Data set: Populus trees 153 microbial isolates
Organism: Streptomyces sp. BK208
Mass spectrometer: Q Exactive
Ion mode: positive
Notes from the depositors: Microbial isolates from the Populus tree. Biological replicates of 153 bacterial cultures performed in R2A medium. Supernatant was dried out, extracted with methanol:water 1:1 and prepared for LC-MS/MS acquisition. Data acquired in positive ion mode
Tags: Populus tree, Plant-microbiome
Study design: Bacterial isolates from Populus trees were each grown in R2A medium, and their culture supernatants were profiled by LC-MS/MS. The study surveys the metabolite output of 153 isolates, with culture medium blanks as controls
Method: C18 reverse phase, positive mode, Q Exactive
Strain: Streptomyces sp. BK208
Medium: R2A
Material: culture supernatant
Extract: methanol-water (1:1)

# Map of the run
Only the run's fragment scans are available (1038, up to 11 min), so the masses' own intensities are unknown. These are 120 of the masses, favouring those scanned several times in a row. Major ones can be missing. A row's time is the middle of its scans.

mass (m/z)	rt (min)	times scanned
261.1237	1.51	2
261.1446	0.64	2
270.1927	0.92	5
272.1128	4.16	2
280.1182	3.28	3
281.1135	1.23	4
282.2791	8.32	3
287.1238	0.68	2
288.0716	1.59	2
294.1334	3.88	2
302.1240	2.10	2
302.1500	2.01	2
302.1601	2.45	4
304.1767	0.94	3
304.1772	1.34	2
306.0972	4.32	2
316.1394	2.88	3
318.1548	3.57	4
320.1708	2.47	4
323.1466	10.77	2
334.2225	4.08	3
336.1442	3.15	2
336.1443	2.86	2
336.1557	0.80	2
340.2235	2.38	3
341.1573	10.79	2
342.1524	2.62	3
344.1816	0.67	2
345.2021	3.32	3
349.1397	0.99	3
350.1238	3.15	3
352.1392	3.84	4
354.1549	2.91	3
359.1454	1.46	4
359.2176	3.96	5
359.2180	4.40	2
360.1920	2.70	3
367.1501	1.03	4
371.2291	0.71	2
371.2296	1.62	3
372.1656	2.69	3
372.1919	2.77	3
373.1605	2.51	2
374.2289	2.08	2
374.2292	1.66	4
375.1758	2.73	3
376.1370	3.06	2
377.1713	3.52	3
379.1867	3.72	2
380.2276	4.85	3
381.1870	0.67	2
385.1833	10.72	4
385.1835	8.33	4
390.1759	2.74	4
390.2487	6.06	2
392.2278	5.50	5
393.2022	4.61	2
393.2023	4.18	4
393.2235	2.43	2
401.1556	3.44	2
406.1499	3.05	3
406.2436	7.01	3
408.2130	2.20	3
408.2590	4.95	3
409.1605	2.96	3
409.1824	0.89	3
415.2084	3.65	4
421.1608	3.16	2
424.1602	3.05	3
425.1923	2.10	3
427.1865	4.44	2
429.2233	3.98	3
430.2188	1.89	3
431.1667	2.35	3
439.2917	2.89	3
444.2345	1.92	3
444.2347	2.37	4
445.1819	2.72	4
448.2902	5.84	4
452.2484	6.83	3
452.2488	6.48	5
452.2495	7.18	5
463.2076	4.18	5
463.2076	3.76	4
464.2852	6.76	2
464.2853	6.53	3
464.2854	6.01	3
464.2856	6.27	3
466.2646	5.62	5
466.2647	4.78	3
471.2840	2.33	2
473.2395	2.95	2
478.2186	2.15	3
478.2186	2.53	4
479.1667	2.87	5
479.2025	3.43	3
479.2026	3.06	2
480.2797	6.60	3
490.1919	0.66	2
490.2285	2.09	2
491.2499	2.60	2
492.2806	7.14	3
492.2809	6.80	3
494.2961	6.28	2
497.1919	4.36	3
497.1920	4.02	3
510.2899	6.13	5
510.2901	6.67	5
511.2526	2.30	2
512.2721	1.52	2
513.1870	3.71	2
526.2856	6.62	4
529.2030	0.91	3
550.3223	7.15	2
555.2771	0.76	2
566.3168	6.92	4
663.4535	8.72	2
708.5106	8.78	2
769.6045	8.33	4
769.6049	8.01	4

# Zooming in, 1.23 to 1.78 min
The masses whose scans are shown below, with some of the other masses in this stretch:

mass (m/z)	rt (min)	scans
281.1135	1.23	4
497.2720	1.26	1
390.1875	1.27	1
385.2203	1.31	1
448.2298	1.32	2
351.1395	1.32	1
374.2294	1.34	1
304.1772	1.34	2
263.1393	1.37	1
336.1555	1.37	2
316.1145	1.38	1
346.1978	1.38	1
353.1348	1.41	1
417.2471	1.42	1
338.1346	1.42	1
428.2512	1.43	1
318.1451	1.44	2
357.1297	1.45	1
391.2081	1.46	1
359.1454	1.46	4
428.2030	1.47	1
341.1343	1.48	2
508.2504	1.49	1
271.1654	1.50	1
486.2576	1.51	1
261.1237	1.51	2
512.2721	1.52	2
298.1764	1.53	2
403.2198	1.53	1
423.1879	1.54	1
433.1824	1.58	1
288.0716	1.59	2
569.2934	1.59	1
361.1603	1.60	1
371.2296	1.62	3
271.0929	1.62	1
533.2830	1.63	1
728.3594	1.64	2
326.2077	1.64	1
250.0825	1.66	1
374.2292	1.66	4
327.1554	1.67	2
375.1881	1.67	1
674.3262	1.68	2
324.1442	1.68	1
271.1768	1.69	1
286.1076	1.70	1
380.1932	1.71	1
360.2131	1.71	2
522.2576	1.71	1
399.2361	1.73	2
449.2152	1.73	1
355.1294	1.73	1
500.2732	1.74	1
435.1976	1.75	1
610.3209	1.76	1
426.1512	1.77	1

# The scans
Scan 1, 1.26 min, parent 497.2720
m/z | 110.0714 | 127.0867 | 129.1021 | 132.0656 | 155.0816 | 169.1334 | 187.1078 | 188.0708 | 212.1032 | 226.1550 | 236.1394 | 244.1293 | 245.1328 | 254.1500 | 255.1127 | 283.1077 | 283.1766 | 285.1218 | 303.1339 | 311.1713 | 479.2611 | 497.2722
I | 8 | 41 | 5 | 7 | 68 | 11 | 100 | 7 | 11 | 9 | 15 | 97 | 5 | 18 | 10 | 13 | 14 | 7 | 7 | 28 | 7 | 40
Likely CC(NC(=O)C1CCCN1C(=O)CNC(=O)C(NC(=O)C1CCCN1C(=O)CN)C(C)C)C(=O)O or a close isomer (C22H36N6O7, [M+H]+).
Peak formulas, by exact mass:
- 497.2722 C22H37N6O7+ (precursor)
- 479.2611 C22H35N6O6+ loss of H2O
- 311.1713 C14H23N4O4+ loss of C8H14N2O3
- 303.1339 C16H19N2O4+ loss of C6H18N4O3
- 283.1766 C13H23N4O3+
- 255.1127 C15H15N2O2+
- 254.1500 C12H20N3O3+
- 244.1293 C10H18N3O4+
- 236.1394 C12H18N3O2+
- 226.1550 C11H20N3O2+
- 212.1032 C9H14N3O3+
- 188.0708 C11H10NO2+
- 187.1078 C8H15N2O3+
- 169.1334 C9H17N2O+
- 155.0816 C7H11N2O2+
- 132.0656 C5H10NO3+
- 129.1021 C6H13N2O+
- 127.0867 C6H11N2O+
- 110.0714 C5H8N3+

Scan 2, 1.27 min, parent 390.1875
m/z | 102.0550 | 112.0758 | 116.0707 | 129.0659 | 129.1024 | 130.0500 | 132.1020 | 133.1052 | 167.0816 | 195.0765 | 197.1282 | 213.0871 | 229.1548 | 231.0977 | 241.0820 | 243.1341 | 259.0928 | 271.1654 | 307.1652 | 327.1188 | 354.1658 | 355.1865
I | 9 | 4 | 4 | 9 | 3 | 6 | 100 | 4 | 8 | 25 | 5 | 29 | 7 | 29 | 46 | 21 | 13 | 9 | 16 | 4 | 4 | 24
[M+H]+ of C16H27N3O8; a weak lead is Glu-Ile-Glu, CCC(C)C(NC(=O)C(N)CCC(=O)O)C(=O)NC(CCC(=O)O)C(=O)O or something close to it.
Peak formulas, by exact mass:
- 327.1188 C14H19N2O7+
- 271.1654 C13H23N2O4+ loss of C3H5NO4
- 259.0928 C10H15N2O6+ loss of C6H13NO2
- 243.1341 C11H19N2O4+ loss of C5H9NO4
- 241.0820 C10H13N2O5+ loss of C6H15NO3
- 231.0977 C9H15N2O5+ loss of C7H13NO3
- 229.1548 C11H21N2O3+ loss of C5H7NO5
- 213.0871 C9H13N2O4+ loss of C7H15NO4
- 197.1282 C10H17N2O2+ loss of C6H11NO6
- 195.0765 C9H11N2O3+ loss of C7H17NO5
- 167.0816 C8H11N2O2+
- 132.1020 C6H14NO2+
- 130.0500 C5H8NO3+
- 129.0659 C5H9N2O2+
- 102.0550 C4H8NO2+

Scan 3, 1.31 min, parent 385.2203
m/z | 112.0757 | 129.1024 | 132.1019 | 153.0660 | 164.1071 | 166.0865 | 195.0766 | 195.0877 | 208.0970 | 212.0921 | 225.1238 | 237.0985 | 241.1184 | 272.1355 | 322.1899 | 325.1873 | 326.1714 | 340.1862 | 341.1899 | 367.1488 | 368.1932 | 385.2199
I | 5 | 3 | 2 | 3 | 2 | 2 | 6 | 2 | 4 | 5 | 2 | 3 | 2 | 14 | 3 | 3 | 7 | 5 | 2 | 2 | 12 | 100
Neutral losses: NH3 to 368.1932. Candidate ion formulas, none certain: C16H29N6O5+, score 0.69. Top candidate: [M+H]+ of C16H28N6O5. Under C16H29N6O5+: assigned ions: 368.1932 C16H26N5O5+, 326.1714 C15H24N3O5+, 325.1873 C15H25N4O4+, 272.1355 C10H18N5O4+, 241.1184 C11H17N2O4+, 237.0985 C10H13N4O3+, 225.1238 C11H17N2O3+, 212.0921 C10H14NO4+, 208.0970 C11H14NO3+, 195.0877 C8H11N4O2+, 195.0766 C9H11N2O3+, 166.0865 C9H12NO2+, 164.1071 C10H14NO+, 153.0660 C7H9N2O2+, 132.1019 C6H14NO2+, 129.1024 C6H13N2O+, 112.0757 C6H10NO+. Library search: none.

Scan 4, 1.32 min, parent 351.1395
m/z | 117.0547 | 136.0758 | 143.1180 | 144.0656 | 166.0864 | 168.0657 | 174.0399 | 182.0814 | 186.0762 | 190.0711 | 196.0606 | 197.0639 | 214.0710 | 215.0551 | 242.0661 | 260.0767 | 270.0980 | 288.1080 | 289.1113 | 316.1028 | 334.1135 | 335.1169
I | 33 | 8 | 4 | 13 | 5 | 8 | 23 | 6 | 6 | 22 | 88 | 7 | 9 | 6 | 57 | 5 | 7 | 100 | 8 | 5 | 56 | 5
Ion C13H23N2O9+, likely [M+NH4]+ of C13H19NO9; structure open.
Peak formulas, by exact mass:
- 334.1135 C13H20NO9+ loss of NH3
- 316.1028 C13H18NO8+ loss of H2O + NH3
- 288.1080 C12H18NO7+ loss of CH5NO2
- 270.0980 C12H16NO6+
- 260.0767 C10H14NO7+ loss of C3H9NO2
- 242.0661 C10H12NO6+
- 215.0551 C9H11O6+ loss of C4H12N2O3
- 214.0710 C9H12NO5+ loss of C4H11NO4
- 190.0711 C7H12NO5+ loss of C6H11NO4
- 186.0762 C8H12NO4+ loss of C5H11NO5
- 182.0814 C9H12NO3+ loss of C4H11NO6
- 174.0399 C6H8NO5+ loss of C7H15NO4
- 168.0657 C8H10NO3+ loss of C5H13NO6
- 166.0864 C9H12NO2+ loss of C4H11NO7
- 144.0656 C6H10NO3+
- 143.1180 C7H15N2O+
- 136.0758 C8H10NO+
- 117.0547 C5H9O3+

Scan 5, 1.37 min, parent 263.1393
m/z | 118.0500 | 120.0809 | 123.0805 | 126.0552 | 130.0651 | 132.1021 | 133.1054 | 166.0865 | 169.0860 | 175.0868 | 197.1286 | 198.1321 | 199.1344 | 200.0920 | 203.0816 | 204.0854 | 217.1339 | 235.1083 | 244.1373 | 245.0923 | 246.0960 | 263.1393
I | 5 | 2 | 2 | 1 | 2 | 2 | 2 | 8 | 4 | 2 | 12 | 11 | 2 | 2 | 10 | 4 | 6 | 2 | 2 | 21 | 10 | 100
Tentative composition C14H19N2O3+.

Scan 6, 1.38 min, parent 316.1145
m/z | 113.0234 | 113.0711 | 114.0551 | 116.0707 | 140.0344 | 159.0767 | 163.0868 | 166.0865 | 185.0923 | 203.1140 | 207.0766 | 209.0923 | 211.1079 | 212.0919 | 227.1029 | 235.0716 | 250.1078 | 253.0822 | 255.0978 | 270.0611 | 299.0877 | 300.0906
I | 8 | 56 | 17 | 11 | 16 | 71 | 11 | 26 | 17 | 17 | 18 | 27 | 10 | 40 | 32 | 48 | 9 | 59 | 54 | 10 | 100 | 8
Ion C12H18N3O7+, likely [M+H]+ of C12H17N3O7; structure open.
Peak formulas, by exact mass:
- 299.0877 C12H15N2O7+ loss of NH3
- 270.0611 C11H12NO7+ loss of CH6N2
- 255.0978 C11H15N2O5+ loss of CH3NO2
- 253.0822 C11H13N2O5+ loss of CH5NO2
- 235.0716 C11H11N2O4+
- 227.1029 C10H15N2O4+ loss of C2H3NO3
- 212.0919 C10H14NO4+ loss of C2H4N2O3
- 211.1079 C10H15N2O3+ loss of C2H3NO4
- 209.0923 C10H13N2O3+ loss of C2H5NO4
- 207.0766 C10H11N2O3+ loss of C2H7NO4
- 185.0923 C8H13N2O3+ loss of C4H5NO4
- 166.0865 C9H12NO2+ loss of C3H6N2O5
- 163.0868 C9H11N2O+ loss of C3H7NO6
- 159.0767 C6H11N2O3+ loss of C6H7NO4
- 140.0344 C6H6NO3+ loss of C6H12N2O4
- 116.0707 C5H10NO2+
- 114.0551 C5H8NO2+
- 113.0711 C5H9N2O+
- 113.0234 C5H5O3+

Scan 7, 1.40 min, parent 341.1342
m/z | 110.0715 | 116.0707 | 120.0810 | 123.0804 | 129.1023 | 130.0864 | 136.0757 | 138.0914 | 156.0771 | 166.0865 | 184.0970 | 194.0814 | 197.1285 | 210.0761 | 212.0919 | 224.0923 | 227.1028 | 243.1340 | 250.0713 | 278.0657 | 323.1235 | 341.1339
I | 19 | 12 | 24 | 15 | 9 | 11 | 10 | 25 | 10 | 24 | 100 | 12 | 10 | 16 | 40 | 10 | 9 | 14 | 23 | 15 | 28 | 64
Composition C15H21N2O7+; not identified further.
Peak formulas, by exact mass:
- 341.1339 C15H21N2O7+ (precursor)
- 323.1235 C15H19N2O6+ loss of H2O
- 278.0657 C13H12NO6+
- 250.0713 C12H12NO5+ loss of C3H9NO2
- 243.1340 C11H19N2O4+ loss of C4H2O3
- 227.1028 C10H15N2O4+ loss of C5H6O3
- 224.0923 C11H14NO4+ loss of C4H7NO3
- 212.0919 C10H14NO4+ loss of C5H7NO3
- 210.0761 C10H12NO4+ loss of C5H9NO3
- 197.1285 C10H17N2O2+ loss of C5H4O5
- 194.0814 C10H12NO3+ loss of C5H9NO4
- 184.0970 C9H14NO3+ loss of C6H7NO4
- 166.0865 C9H12NO2+ loss of C6H9NO5
- 138.0914 C8H12NO+
- 136.0757 C8H10NO+
- 130.0864 C6H12NO2+
- 129.1023 C6H13N2O+
- 123.0804 C8H11O+
- 120.0810 C8H10N+
- 116.0707 C5H10NO2+

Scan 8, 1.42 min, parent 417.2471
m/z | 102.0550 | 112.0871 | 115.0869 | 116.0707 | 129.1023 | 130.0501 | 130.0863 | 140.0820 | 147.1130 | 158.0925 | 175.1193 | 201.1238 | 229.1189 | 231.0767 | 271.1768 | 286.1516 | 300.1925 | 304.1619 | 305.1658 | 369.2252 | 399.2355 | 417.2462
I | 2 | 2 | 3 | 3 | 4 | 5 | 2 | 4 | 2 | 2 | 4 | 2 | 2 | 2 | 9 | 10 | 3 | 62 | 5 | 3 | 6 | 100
Tentative composition C17H33N6O6+.
Peak formulas, by exact mass:
- 417.2462 C17H33N6O6+ (precursor)
- 399.2355 C17H31N6O5+ loss of H2O
- 369.2252 C16H29N6O4+ loss of CH4O2
- 304.1619 C11H22N5O5+ loss of C6H11NO
- 300.1925 C14H26N3O4+ loss of C3H7N3O2
- 286.1516 C11H20N5O4+ loss of C6H13NO2
- 271.1768 C12H23N4O3+ loss of C5H10N2O3
- 175.1193 C6H15N4O2+
- 140.0820 C6H10N3O+
- 130.0501 C5H8NO3+
- 129.1023 C6H13N2O+
- 116.0707 C5H10NO2+
- 115.0869 C5H11N2O+

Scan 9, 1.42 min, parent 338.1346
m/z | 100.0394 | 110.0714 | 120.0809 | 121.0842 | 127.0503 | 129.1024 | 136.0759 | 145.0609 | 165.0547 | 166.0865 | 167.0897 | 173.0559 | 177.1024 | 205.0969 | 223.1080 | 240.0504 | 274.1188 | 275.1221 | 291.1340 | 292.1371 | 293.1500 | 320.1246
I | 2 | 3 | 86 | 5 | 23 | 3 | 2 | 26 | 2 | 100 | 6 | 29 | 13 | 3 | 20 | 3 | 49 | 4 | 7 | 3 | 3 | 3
[M+H]+ of C15H19N3O6; a weak lead is Asp-Gly-Phe, NC(CC(=O)O)C(=O)NCC(=O)NC(Cc1ccccc1)C(=O)O or something close to it.
Peak formulas, by exact mass:
- 274.1188 C14H16N3O3+ loss of CH2O2 + H2O
- 223.1080 C11H15N2O3+ loss of C4H5NO3
- 177.1024 C10H13N2O+ loss of C5H7NO5
- 173.0559 C6H9N2O4+ loss of C9H11NO2
- 166.0865 C9H12NO2+ loss of C6H8N2O4
- 145.0609 C5H9N2O3+ loss of C10H11NO3
- 127.0503 C5H7N2O2+
- 120.0809 C8H10N+

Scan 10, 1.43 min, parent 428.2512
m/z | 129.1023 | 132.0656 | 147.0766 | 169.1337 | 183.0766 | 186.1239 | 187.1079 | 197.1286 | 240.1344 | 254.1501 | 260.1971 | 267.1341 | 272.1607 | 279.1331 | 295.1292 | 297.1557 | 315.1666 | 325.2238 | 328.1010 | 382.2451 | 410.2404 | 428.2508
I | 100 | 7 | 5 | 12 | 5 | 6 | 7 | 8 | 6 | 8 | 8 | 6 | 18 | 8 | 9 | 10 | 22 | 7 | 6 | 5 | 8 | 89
Ion C19H34N5O6+, likely [M+H]+ of C19H33N5O6; structure open.
Peak formulas, by exact mass:
- 428.2508 C19H34N5O6+ (precursor)
- 410.2404 C19H32N5O5+ loss of H2O
- 382.2451 C18H32N5O4+ loss of CH2O2
- 325.2238 C16H29N4O3+ loss of C3H5NO3
- 315.1666 C13H23N4O5+ loss of C6H11NO
- 297.1557 C13H21N4O4+ loss of C6H13NO2
- 295.1292 C14H19N2O5+ loss of C5H15N3O
- 272.1607 C12H22N3O4+ loss of C7H12N2O2
- 267.1341 C13H19N2O4+ loss of C6H15N3O2
- 260.1971 C12H26N3O3+ loss of C7H8N2O3
- 254.1501 C12H20N3O3+ loss of C7H14N2O3
- 240.1344 C11H18N3O3+ loss of C8H16N2O3
- 197.1286 C10H17N2O2+
- 187.1079 C8H15N2O3+
- 186.1239 C8H16N3O2+
- 183.0766 C8H11N2O3+
- 169.1337 C9H17N2O+
- 147.0766 C5H11N2O3+
- 132.0656 C5H10NO3+
- 129.1023 C6H13N2O+

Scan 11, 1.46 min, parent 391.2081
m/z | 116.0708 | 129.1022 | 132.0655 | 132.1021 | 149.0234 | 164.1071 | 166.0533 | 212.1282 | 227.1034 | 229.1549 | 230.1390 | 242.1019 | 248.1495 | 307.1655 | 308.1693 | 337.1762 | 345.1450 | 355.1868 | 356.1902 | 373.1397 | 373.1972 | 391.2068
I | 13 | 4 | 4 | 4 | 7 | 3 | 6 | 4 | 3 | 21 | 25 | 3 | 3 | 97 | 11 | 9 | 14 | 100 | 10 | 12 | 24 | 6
Tentative composition C17H31N2O8+.
Peak formulas, by exact mass:
- 391.2068 C17H31N2O8+ (precursor)
- 373.1972 C17H29N2O7+ loss of H2O
- 355.1868 C17H27N2O6+ loss of 2 H2O
- 337.1762 C17H25N2O5+ loss of 3 H2O
- 307.1655 C16H23N2O4+
- 230.1390 C11H20NO4+ loss of C6H11NO4
- 229.1549 C11H21N2O3+ loss of C6H10O5
- 149.0234 C8H5O3+
- 132.0655 C5H10NO3+
- 129.1022 C6H13N2O+
- 116.0708 C5H10NO2+

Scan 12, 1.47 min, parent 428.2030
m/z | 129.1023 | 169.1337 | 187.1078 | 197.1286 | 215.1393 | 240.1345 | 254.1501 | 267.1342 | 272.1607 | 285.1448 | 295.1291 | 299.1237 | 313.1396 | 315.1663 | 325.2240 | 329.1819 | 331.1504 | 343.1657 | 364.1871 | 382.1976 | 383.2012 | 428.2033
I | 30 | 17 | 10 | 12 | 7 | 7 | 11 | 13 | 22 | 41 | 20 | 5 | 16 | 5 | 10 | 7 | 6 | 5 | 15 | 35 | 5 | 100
Tentative composition C19H30N3O8+.
Peak formulas, by exact mass:
- 428.2033 C19H30N3O8+ (precursor)
- 382.1976 C18H28N3O6+ loss of CH2O2
- 364.1871 C18H26N3O5+ loss of CH2O2 + H2O
- 331.1504 C14H23N2O7+ loss of C5H7NO
- 313.1396 C14H21N2O6+ loss of C5H9NO2
- 299.1237 C13H19N2O6+ loss of C6H11NO2
- 295.1291 C14H19N2O5+ loss of C5H11NO3
- 285.1448 C13H21N2O5+ loss of C6H9NO3
- 272.1607 C12H22N3O4+ loss of C7H8O4
- 267.1342 C13H19N2O4+ loss of C6H11NO4
- 254.1501 C12H20N3O3+ loss of C7H10O5
- 240.1345 C11H18N3O3+ loss of C8H12O5
- 215.1393 C10H19N2O3+
- 197.1286 C10H17N2O2+
- 187.1078 C8H15N2O3+
- 169.1337 C9H17N2O+
- 129.1023 C6H13N2O+

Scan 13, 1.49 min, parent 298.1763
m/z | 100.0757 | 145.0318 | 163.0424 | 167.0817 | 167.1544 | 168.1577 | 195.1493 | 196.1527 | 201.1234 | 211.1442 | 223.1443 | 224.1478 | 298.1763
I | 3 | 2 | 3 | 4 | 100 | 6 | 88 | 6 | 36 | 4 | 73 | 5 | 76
Tentative composition C14H24N3O4+.
Peak formulas, by exact mass:
- 298.1763 C14H24N3O4+ (precursor)
- 223.1443 C12H19N2O2+ loss of C2H5NO2
- 201.1234 C9H17N2O3+ loss of C5H7NO
- 195.1493 C11H19N2O+ loss of C3H5NO3
- 167.1544 C10H19N2+ loss of C4H5NO4

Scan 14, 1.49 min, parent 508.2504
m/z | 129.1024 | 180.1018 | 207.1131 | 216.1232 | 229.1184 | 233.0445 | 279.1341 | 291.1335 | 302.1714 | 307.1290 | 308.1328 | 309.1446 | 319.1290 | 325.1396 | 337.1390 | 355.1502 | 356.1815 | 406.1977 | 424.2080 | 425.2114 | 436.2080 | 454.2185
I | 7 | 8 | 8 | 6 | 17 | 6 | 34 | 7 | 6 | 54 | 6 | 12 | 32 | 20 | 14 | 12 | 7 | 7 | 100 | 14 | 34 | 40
Neutral losses: 3 H2O to 454.2185. By mass alone: 129.1024 C6H13N2O+. No formula scored well. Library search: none.

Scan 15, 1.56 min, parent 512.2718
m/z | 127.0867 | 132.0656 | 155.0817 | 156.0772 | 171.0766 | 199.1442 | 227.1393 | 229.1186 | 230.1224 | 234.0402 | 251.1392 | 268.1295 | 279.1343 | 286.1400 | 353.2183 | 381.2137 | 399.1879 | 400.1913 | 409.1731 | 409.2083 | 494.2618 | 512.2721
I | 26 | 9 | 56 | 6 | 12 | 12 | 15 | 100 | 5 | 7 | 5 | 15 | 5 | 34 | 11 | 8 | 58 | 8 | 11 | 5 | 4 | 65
Ion C23H38N5O8+, likely [M+H]+ of C23H37N5O8; structure open.
Peak formulas, by exact mass:
- 512.2721 C23H38N5O8+ (precursor)
- 494.2618 C23H36N5O7+ loss of H2O
- 409.2083 C19H29N4O6+ loss of C4H9NO2
- 409.1731 C18H25N4O7+ loss of C5H13NO
- 399.1879 C17H27N4O7+ loss of C6H11NO
- 381.2137 C18H29N4O5+ loss of C5H9NO3
- 286.1400 C12H20N3O5+
- 279.1343 C14H19N2O4+
- 268.1295 C12H18N3O4+
- 251.1392 C13H19N2O3+
- 234.0402 C11H8NO5+
- 229.1186 C10H17N2O4+
- 227.1393 C11H19N2O3+
- 199.1442 C10H19N2O2+
- 171.0766 C7H11N2O3+
- 156.0772 C6H10N3O2+
- 155.0817 C7H11N2O2+
- 132.0656 C5H10NO3+
- 127.0867 C6H11N2O+

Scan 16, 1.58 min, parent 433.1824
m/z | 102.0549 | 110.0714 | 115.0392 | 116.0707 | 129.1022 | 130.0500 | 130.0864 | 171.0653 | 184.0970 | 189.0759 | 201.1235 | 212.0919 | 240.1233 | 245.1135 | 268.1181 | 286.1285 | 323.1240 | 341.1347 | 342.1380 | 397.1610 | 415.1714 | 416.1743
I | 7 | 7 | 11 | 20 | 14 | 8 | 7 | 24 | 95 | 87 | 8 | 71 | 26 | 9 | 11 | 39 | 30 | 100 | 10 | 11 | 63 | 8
Ion C18H29N2O10+, likely [M+H]+ of C18H28N2O10; structure open. Class: Carboxylic acids and derivatives.
Peak formulas, by exact mass:
- 415.1714 C18H27N2O9+ loss of H2O
- 397.1610 C18H25N2O8+ loss of 2 H2O
- 341.1347 C15H21N2O7+ loss of C3H8O3
- 323.1240 C15H19N2O6+
- 286.1285 C13H20NO6+ loss of C5H9NO4
- 268.1181 C13H18NO5+ loss of C5H11NO5
- 245.1135 C10H17N2O5+ loss of C8H12O5
- 240.1233 C12H18NO4+ loss of C6H11NO6
- 212.0919 C10H14NO4+
- 201.1235 C9H17N2O3+
- 189.0759 C8H13O5+
- 184.0970 C9H14NO3+
- 171.0653 C8H11O4+
- 130.0864 C6H12NO2+
- 130.0500 C5H8NO3+
- 129.1022 C6H13N2O+
- 116.0707 C5H10NO2+
- 115.0392 C5H7O3+
- 102.0549 C4H8NO2+

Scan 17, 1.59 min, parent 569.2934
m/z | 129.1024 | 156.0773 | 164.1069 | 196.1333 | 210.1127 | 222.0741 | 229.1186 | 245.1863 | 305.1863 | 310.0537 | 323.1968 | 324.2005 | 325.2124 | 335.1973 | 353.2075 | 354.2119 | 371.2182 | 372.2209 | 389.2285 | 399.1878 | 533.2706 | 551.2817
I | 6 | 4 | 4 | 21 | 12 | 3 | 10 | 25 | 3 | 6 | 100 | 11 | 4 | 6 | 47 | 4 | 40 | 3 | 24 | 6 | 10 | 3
Ion C25H41N6O9+, likely [M+H]+ of C25H40N6O9; structure open. This scan alone may not settle the call.
Peak formulas, by exact mass:
- 533.2706 C25H37N6O7+ loss of 2 H2O
- 399.1878 C17H27N4O7+ loss of C8H14N2O2
- 353.2075 C18H29N2O5+
- 335.1973 C18H27N2O4+
- 323.1968 C17H27N2O4+
- 245.1863 C12H25N2O3+
- 229.1186 C10H17N2O4+
- 210.1127 C11H16NO3+
- 196.1333 C11H18NO2+
- 129.1024 C6H13N2O+

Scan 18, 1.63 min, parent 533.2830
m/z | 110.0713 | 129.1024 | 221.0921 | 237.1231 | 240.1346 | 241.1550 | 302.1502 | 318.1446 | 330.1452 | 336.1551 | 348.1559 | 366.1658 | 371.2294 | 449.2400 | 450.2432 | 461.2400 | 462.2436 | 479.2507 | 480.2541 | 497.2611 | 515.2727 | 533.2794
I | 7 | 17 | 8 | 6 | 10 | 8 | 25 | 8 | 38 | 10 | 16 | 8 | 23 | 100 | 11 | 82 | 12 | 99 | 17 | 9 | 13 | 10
Neutral losses: H2O to 515.2727, 3 H2O to 479.2507, C6H10O5 to 371.2294. By mass alone: 129.1024 C6H13N2O+, 110.0713 C5H8N3+. No formula scored well. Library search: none.

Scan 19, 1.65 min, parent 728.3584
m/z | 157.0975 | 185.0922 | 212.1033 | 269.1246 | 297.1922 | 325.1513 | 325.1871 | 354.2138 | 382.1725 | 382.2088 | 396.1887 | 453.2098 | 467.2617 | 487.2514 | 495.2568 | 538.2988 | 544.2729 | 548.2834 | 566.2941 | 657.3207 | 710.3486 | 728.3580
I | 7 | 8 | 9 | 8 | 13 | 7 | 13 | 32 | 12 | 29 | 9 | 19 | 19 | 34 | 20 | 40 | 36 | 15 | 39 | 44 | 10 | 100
Neutral losses: H2O to 710.3486. By mass alone: 157.0975 C7H13N2O2+. No formula scored well. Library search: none.

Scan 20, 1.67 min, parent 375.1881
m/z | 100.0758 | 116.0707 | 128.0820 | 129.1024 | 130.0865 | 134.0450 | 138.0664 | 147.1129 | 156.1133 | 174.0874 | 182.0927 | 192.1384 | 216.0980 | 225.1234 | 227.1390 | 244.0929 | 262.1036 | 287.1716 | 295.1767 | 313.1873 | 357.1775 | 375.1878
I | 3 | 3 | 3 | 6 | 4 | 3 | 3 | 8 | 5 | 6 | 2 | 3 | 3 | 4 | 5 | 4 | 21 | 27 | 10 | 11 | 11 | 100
Tentative composition C15H27N4O7+.
Peak formulas, by exact mass:
- 375.1878 C15H27N4O7+ (precursor)
- 357.1775 C15H25N4O6+ loss of H2O
- 313.1873 C14H25N4O4+ loss of CH2O3
- 295.1767 C14H23N4O3+ loss of CH4O4
- 287.1716 C12H23N4O4+ loss of C3H4O3
- 262.1036 C9H16N3O6+ loss of C6H11NO
- 244.0929 C9H14N3O5+ loss of C6H13NO2
- 227.1390 C11H19N2O3+ loss of C4H8N2O4
- 225.1234 C11H17N2O3+ loss of C4H10N2O4
- 216.0980 C8H14N3O4+ loss of C7H13NO3
- 192.1384 C12H18NO+ loss of C3H9N3O6
- 182.0927 C8H12N3O2+ loss of C7H15NO5
- 174.0874 C6H12N3O3+
- 156.1133 C7H14N3O+
- 147.1129 C6H15N2O2+
- 138.0664 C6H8N3O+
- 134.0450 C4H8NO4+
- 130.0865 C6H12NO2+
- 129.1024 C6H13N2O+
- 128.0820 C5H10N3O+
- 116.0707 C5H10NO2+
- 100.0758 C5H10NO+

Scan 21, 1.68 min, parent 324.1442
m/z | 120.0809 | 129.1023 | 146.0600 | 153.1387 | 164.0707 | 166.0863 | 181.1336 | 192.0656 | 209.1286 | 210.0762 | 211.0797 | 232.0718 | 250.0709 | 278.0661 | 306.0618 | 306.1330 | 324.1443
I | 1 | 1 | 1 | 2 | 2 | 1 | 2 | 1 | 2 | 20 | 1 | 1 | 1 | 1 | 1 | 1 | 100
Tentative composition C16H22NO6+. Another ion of the same compound would help confirm this.
Peak formulas, by exact mass:
- 324.1443 C16H22NO6+ (precursor)
- 250.0709 C12H12NO5+ loss of C4H10O
- 210.0762 C10H12NO4+ loss of C6H10O2
- 192.0656 C10H10NO3+ loss of C6H12O3
- 166.0863 C9H12NO2+ loss of C7H10O4
- 164.0707 C9H10NO2+ loss of C7H12O4

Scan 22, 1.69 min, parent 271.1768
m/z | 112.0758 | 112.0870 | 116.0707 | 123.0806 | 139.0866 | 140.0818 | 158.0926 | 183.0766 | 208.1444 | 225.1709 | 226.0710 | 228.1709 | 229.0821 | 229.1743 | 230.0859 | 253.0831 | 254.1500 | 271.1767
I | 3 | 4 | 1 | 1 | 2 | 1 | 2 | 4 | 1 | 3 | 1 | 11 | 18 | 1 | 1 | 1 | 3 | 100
Neutral losses: NH3 to 254.1500, HNCO to 228.1709, CH2O2 to 225.1709. By mass alone: 158.0926 C6H12N3O2+, 139.0866 C7H11N2O+, 112.0870 C5H10N3+, 112.0758 C6H10NO+. No formula scored well. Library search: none.

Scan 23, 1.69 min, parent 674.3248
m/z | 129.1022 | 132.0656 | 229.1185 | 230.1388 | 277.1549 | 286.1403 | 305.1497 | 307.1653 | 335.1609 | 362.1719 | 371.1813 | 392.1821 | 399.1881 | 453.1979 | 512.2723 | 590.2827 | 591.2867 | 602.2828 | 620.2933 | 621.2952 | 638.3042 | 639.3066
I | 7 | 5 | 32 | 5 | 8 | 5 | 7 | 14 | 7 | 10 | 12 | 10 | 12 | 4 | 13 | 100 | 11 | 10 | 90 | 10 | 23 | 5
Neutral losses: 2 H2O to 638.3042, 3 H2O to 620.2933, C6H10O5 to 512.2723. By mass alone: 132.0656 C5H10NO3+, 129.1022 C6H13N2O+. Candidate ion formulas, none certain: C29H48N5O13+, score 0.16. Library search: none.

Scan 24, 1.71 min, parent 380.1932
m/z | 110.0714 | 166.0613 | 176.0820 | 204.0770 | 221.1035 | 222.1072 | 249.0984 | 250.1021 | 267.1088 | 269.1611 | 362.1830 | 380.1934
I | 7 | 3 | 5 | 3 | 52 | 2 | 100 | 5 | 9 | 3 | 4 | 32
Ion C17H26N5O5+, likely [M+H]+ of C17H25N5O5; structure open. Class: Polypeptides.
Peak formulas, by exact mass:
- 380.1934 C17H26N5O5+ (precursor)
- 267.1088 C11H15N4O4+ loss of C6H11NO
- 249.0984 C11H13N4O3+ loss of C6H13NO2
- 221.1035 C10H13N4O2+ loss of C7H13NO3
- 176.0820 C9H10N3O+
- 110.0714 C5H8N3+

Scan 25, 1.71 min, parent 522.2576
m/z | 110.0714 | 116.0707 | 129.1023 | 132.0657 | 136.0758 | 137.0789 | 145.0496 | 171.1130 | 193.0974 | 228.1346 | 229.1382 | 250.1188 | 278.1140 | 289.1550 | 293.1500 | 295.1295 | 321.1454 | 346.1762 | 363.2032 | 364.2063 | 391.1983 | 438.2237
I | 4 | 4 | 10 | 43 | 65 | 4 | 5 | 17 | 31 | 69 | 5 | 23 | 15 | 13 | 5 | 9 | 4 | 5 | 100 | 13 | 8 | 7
Ion C24H36N5O8+, likely [M+H]+ of C24H35N5O8; structure open.
Peak formulas, by exact mass:
- 438.2237 C21H32N3O7+ loss of C3H4N2O
- 391.1983 C19H27N4O5+ loss of C5H9NO3
- 363.2032 C18H27N4O4+ loss of C6H9NO4
- 346.1762 C18H24N3O4+ loss of C6H12N2O4
- 321.1454 C16H21N2O5+
- 295.1295 C14H19N2O5+
- 293.1500 C15H21N2O4+
- 289.1550 C16H21N2O3+
- 278.1140 C13H16N3O4+
- 250.1188 C12H16N3O3+
- 228.1346 C10H18N3O3+
- 193.0974 C10H13N2O2+
- 171.1130 C8H15N2O2+
- 145.0496 C6H9O4+
- 136.0758 C8H10NO+
- 132.0657 C5H10NO3+
- 129.1023 C6H13N2O+
- 116.0707 C5H10NO2+
- 110.0714 C5H8N3+

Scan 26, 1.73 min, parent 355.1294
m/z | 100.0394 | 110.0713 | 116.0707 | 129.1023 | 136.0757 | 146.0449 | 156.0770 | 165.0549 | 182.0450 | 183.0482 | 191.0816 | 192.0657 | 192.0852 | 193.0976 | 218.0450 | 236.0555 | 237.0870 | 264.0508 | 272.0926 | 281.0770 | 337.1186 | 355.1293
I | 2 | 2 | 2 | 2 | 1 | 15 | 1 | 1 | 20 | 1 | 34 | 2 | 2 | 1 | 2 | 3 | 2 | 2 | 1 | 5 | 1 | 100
By mass alone: 146.0449 C5H8NO4+, 129.1023 C6H13N2O+, 116.0707 C5H10NO2+, 110.0713 C5H8N3+. No formula scored well. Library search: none.

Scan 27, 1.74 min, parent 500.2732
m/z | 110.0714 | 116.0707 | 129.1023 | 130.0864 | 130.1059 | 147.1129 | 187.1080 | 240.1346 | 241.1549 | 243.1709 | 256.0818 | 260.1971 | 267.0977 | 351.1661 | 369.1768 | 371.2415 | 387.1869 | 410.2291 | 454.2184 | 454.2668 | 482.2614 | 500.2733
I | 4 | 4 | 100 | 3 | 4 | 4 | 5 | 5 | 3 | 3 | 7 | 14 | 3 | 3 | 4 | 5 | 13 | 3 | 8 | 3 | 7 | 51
Tentative composition C22H38N5O8+.
Peak formulas, by exact mass:
- 500.2733 C22H38N5O8+ (precursor)
- 482.2614 C22H36N5O7+ loss of H2O
- 454.2184 C21H32N3O8+ loss of CH6N2
- 387.1869 C16H27N4O7+ loss of C6H11NO
- 369.1768 C16H25N4O6+ loss of C6H13NO2
- 260.1971 C12H26N3O3+
- 256.0818 C11H14NO6+
- 240.1346 C11H18N3O3+
- 187.1080 C8H15N2O3+
- 129.1023 C6H13N2O+
- 116.0707 C5H10NO2+

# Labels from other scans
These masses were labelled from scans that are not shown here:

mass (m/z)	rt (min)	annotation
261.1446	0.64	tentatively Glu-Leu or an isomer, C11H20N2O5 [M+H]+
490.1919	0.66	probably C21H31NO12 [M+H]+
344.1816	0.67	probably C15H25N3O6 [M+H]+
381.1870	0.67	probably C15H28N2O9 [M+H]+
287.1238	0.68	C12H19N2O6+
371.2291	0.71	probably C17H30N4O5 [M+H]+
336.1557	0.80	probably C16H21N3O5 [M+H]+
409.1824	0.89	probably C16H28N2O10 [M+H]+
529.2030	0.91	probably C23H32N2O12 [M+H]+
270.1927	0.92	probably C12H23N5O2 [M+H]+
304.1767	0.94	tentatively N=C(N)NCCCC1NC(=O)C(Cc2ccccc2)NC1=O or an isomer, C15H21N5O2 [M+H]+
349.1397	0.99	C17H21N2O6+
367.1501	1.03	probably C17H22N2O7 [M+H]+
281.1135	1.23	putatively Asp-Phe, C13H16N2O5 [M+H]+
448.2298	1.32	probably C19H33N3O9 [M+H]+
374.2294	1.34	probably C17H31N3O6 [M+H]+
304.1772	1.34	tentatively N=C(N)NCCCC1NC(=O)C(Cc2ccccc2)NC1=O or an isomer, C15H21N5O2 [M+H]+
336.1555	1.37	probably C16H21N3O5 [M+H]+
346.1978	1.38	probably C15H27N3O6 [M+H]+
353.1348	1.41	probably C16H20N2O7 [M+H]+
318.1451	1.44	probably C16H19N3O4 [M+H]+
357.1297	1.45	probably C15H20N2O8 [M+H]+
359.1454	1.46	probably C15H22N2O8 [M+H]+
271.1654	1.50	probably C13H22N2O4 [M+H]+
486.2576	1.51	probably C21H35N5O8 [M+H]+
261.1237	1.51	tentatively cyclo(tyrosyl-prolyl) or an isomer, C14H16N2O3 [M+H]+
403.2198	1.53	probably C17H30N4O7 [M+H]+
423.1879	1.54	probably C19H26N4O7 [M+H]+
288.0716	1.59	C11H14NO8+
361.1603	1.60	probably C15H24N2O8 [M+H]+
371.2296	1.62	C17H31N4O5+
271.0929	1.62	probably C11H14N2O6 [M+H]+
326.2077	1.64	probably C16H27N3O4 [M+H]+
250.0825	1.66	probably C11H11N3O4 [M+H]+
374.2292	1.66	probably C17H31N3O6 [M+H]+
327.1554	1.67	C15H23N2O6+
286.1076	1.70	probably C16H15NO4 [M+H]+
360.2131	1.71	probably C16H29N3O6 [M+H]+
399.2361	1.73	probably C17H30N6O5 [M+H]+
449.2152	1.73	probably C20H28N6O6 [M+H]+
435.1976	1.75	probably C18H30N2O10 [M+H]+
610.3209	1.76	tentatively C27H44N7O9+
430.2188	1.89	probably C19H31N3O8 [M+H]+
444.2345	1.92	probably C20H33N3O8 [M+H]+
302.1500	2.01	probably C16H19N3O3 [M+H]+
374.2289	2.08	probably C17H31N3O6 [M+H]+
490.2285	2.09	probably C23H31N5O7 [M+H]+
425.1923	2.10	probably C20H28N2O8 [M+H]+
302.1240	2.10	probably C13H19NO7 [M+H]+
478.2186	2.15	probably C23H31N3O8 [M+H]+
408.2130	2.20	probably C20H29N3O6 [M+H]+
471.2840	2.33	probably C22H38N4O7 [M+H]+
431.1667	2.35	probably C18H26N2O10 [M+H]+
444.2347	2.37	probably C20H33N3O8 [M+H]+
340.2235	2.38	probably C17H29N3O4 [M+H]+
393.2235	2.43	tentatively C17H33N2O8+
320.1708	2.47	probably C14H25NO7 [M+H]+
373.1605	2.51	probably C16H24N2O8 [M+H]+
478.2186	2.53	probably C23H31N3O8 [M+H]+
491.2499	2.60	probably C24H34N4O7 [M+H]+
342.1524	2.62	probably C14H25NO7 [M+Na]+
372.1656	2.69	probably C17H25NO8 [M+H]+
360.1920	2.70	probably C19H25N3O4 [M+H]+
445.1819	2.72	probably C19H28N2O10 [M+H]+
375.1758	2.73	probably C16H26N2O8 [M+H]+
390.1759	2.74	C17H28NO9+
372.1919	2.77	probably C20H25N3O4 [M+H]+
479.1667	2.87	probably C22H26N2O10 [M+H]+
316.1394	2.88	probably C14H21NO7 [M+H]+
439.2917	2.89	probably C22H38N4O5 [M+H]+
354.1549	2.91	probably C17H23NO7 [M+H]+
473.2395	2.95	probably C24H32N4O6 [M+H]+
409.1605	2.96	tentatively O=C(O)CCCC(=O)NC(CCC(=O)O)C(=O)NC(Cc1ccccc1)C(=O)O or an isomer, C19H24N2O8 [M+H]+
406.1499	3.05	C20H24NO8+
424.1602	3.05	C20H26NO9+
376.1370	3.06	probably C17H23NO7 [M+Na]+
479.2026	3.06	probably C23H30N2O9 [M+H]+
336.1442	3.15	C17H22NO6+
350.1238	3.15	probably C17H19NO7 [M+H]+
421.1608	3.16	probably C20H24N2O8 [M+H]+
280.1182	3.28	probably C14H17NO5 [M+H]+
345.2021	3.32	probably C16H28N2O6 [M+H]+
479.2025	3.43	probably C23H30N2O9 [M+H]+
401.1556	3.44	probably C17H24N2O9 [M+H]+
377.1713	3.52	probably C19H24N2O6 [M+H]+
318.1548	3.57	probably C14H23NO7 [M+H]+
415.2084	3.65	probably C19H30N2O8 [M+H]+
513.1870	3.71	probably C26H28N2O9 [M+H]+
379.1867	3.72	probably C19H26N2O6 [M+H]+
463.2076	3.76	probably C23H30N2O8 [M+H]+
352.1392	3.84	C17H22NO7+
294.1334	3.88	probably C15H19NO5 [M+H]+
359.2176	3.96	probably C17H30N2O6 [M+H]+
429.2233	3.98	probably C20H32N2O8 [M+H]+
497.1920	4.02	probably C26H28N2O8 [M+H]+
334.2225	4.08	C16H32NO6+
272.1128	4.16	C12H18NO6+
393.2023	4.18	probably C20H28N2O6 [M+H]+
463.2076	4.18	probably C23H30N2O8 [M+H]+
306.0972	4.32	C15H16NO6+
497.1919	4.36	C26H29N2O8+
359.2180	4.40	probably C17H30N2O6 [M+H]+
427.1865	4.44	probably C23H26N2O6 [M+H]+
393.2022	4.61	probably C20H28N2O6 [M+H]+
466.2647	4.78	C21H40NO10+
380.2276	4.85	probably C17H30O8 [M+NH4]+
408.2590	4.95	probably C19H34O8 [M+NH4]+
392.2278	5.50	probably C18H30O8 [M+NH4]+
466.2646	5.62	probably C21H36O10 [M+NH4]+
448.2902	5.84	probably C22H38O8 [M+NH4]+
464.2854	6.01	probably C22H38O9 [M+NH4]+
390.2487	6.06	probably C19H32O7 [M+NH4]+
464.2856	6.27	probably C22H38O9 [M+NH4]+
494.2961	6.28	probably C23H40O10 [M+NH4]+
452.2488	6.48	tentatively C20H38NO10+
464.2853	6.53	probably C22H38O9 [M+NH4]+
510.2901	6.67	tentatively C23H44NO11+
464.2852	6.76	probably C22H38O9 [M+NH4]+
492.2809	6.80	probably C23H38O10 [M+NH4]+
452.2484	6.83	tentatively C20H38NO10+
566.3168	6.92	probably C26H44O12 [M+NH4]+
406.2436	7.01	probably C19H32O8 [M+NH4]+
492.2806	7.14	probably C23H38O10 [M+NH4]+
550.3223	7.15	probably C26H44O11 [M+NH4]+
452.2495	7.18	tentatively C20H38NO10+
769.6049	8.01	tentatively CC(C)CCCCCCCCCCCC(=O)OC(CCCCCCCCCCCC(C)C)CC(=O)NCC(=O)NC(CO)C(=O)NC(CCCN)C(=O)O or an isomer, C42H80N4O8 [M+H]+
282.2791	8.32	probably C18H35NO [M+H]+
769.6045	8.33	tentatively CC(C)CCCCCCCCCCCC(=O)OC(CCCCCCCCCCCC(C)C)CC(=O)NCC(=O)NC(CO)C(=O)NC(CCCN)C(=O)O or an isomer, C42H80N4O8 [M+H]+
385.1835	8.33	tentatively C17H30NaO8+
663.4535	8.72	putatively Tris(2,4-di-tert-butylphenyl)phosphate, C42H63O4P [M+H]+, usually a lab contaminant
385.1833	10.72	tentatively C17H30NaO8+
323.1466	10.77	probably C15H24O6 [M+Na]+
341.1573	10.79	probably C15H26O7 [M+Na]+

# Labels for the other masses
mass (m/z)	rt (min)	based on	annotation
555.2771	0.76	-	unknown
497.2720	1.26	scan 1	likely CC(NC(=O)C1CCCN1C(=O)CNC(=O)C(NC(=O)C1CCCN1C(=O)CN)C(C)C)C(=O)O or an isomer, C22H36N6O7 [M+H]+
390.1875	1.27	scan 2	tentatively Glu-Ile-Glu or an isomer, C16H27N3O8 [M+H]+
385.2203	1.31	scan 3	unknown
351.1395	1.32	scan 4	probably C13H19NO9 [M+NH4]+
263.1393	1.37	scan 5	tentatively C14H19N2O3+
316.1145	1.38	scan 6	probably C12H17N3O7 [M+H]+
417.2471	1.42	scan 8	tentatively C17H33N6O6+
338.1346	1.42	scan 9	tentatively Asp-Gly-Phe or an isomer, C15H19N3O6 [M+H]+
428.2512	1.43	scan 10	probably C19H33N5O6 [M+H]+
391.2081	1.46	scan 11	tentatively C17H31N2O8+
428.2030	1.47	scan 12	tentatively C19H30N3O8+
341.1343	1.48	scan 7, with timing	probably [M+H-H2O]+ of the molecule that gives 359.1454 (C15H22N2O8)
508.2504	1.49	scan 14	unknown
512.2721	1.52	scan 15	probably C23H37N5O8 [M+H]+
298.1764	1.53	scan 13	tentatively C14H24N3O4+
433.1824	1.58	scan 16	probably C18H28N2O10 [M+H]+
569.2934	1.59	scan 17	probably C25H40N6O9 [M+H]+
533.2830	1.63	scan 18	unknown
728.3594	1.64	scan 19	unknown
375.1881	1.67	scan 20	tentatively C15H27N4O7+
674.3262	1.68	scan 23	unknown
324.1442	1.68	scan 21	tentatively C16H22NO6+
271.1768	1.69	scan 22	unknown
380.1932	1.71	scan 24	probably C17H25N5O5 [M+H]+
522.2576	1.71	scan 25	probably C24H35N5O8 [M+H]+
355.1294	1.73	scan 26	unknown
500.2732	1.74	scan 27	tentatively C22H38N5O8+
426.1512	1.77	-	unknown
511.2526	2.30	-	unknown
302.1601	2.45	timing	probably [M+H-H2O]+ of the molecule that gives 320.1708 (C14H25NO7)
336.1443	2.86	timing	probably [M+H-H2O]+ of the molecule that gives 354.1549 (C17H23NO7)
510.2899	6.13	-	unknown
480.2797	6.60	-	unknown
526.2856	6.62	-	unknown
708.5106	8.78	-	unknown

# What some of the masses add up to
- At 1.46 min, 2 masses probably come from one molecule, C15H22N2O8: 359.1454 [M+H]+ and 341.1343 [M+H-H2O]+.
- At 2.47 min, 2 masses probably come from one molecule, C14H25NO7: 320.1708 [M+H]+ and 302.1601 [M+H-H2O]+.
- At 2.91 min, 2 masses probably come from one molecule, C17H23NO7: 354.1549 [M+H]+ and 336.1443 [M+H-H2O]+.